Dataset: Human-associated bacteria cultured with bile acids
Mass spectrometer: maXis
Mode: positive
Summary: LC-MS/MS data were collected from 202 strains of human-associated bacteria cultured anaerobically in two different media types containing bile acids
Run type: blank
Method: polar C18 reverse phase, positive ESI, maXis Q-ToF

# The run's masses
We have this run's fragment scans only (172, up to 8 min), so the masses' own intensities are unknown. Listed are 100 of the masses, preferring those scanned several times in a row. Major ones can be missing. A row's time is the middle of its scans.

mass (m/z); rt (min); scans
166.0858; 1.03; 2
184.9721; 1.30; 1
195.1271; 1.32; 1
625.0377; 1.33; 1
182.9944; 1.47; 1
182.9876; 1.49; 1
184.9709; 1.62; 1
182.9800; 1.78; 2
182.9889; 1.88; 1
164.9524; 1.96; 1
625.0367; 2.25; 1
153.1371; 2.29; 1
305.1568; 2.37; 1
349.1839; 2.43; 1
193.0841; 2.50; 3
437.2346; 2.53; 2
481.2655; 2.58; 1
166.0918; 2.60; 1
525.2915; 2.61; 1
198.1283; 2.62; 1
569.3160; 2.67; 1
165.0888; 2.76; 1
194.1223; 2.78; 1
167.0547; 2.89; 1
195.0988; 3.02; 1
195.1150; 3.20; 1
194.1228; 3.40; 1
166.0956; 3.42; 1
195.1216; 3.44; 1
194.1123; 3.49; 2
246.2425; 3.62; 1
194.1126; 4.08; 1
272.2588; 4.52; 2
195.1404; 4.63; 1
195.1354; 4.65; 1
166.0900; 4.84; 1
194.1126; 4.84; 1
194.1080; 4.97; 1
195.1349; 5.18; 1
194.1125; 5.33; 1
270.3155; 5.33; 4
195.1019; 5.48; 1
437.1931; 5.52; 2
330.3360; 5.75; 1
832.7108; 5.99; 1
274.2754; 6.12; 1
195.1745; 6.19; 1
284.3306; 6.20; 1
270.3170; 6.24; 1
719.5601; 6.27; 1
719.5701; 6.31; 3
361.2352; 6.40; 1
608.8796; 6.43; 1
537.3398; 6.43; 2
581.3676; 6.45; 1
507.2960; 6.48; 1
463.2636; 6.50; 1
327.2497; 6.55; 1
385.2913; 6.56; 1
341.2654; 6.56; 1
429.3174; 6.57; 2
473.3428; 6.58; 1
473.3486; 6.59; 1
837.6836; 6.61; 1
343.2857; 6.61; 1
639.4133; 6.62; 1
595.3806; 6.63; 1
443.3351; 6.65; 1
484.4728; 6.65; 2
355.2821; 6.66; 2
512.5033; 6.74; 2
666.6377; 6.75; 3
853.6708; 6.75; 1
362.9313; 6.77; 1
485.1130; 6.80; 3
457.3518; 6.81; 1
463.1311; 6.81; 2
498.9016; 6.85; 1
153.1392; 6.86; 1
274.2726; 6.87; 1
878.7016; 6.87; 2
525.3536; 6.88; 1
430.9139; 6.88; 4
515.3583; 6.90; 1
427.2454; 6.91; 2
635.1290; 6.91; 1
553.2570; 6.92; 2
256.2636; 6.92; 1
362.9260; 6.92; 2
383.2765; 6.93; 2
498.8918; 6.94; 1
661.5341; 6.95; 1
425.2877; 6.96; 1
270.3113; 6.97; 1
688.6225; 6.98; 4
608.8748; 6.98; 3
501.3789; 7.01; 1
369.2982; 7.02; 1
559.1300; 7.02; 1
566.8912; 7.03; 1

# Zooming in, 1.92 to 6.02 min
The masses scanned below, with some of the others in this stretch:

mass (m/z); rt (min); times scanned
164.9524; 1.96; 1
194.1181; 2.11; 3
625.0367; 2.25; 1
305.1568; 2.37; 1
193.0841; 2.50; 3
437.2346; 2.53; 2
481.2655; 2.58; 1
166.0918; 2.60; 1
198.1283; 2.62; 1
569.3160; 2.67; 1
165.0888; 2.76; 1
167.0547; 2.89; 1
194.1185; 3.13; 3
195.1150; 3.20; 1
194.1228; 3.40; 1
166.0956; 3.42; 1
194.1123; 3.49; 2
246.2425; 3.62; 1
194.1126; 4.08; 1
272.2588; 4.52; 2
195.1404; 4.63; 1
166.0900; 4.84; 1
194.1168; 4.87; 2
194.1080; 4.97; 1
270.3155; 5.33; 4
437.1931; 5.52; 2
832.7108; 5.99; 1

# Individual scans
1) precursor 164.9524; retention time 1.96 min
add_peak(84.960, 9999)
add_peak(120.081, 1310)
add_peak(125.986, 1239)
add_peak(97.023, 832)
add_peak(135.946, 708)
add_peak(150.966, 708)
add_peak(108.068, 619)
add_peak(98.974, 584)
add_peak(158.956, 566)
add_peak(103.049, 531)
Likely inorganic or metal-containing ion.

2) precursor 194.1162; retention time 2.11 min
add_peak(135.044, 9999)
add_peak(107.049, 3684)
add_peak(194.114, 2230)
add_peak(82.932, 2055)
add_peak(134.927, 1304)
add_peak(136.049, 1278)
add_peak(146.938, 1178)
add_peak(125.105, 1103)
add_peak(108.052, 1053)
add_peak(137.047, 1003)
The ion is C11H16NO2+. A better scan would help confirm this.
Peaks: 107.049 C7H7O+ (loss of C4H9NO); 135.044 C8H7O2+ (loss of C3H9N)

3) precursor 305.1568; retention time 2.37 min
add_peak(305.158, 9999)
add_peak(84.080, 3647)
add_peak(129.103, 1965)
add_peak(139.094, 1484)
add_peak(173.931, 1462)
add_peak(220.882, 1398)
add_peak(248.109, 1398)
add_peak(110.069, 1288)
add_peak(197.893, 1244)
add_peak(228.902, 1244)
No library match. No formula scored well. Fragments with one fitting formula: 84.080 C5H10N+. Possible markers: 84.080 (lysine or pipecolate immonium).

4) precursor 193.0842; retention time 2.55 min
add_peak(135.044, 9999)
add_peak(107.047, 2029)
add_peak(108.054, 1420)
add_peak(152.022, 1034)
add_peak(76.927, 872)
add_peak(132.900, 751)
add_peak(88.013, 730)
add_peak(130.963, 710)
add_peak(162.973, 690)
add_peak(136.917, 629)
Ion formula probably C9H14NaO3+. A better scan would help confirm this.

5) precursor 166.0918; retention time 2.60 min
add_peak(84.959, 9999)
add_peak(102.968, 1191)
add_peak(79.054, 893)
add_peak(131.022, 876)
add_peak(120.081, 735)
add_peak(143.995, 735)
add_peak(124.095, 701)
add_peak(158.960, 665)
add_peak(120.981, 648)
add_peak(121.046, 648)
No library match. No formula scored well.

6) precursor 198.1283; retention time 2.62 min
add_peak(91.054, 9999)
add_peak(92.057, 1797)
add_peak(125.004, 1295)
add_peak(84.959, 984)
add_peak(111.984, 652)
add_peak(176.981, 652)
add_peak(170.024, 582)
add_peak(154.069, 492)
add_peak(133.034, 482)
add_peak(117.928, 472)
Ion formula probably C14H16N+.
Peaks: 91.054 C7H7+

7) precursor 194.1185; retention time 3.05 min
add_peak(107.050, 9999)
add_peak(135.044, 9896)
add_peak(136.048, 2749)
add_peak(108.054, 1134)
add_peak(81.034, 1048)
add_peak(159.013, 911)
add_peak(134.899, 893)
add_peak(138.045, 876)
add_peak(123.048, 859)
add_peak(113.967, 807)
Ion formula probably C11H16NO2+. A better scan would help confirm this.
Peaks: 81.034 C5H5O+; 107.050 C7H7O+ (loss of C4H9NO); 135.044 C8H7O2+ (loss of C3H9N)

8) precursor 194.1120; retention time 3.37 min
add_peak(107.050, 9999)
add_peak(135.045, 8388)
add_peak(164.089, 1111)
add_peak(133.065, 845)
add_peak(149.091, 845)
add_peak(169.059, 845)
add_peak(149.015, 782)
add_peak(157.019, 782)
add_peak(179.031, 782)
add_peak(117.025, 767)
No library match. No formula scored well. Fragments with one fitting formula: 149.091 C5H13N2O3+.

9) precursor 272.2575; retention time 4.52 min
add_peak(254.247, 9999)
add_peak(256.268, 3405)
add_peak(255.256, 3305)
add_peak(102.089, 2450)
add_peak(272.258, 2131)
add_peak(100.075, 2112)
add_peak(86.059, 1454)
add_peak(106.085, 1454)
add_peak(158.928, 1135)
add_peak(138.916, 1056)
The ion is C16H34NO2+.
Peaks: 86.059 C4H8NO+; 100.075 C5H10NO+; 254.247 C16H32NO+ (loss of H2O); 272.258 precursor

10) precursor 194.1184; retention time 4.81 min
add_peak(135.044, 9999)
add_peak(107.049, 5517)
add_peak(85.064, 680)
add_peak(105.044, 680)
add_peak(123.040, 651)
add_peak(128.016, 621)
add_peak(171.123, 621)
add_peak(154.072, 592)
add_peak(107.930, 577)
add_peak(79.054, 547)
The ion is C11H16NO2+.
Peaks: 79.054 C6H7+; 85.064 C5H9O+; 107.049 C7H7O+ (loss of C4H9NO); 135.044 C8H7O2+ (loss of C3H9N)

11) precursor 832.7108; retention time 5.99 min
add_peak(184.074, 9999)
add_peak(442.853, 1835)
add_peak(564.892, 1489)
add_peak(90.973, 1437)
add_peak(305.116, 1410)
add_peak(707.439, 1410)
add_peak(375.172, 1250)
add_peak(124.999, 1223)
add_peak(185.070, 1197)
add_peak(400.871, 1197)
ether phosphatidylcholine; PC O-40:0; C48H98NO7P; [M+H]+.
Peaks: 184.074 C5H15NO4P+

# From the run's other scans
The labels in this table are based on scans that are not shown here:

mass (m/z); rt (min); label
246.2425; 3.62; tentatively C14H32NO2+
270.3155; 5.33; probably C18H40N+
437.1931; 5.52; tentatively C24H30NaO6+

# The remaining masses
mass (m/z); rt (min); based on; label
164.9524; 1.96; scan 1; probably an inorganic or metal-containing ion
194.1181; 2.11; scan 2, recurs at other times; probably C11H16NO2+ (perhaps background, or a peak's tail)
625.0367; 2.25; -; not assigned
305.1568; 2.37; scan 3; not assigned
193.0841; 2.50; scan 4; tentatively C9H14NaO3+
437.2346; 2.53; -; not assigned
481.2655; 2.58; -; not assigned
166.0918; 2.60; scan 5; not assigned
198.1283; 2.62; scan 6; tentatively C14H16N+
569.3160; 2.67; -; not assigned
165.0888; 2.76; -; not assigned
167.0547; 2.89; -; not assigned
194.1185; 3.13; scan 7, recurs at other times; tentatively C11H16NO2+ (perhaps background, or a peak's tail)
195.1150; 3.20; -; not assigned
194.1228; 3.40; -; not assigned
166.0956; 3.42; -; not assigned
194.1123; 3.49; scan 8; not assigned
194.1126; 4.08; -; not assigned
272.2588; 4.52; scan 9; C16H34NO2+
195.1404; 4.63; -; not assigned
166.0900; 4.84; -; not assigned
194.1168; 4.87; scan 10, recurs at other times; C11H16NO2+ (perhaps background, or a peak's tail)
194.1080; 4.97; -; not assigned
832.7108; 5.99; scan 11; PC O-40:0, C48H98NO7P [M+H]+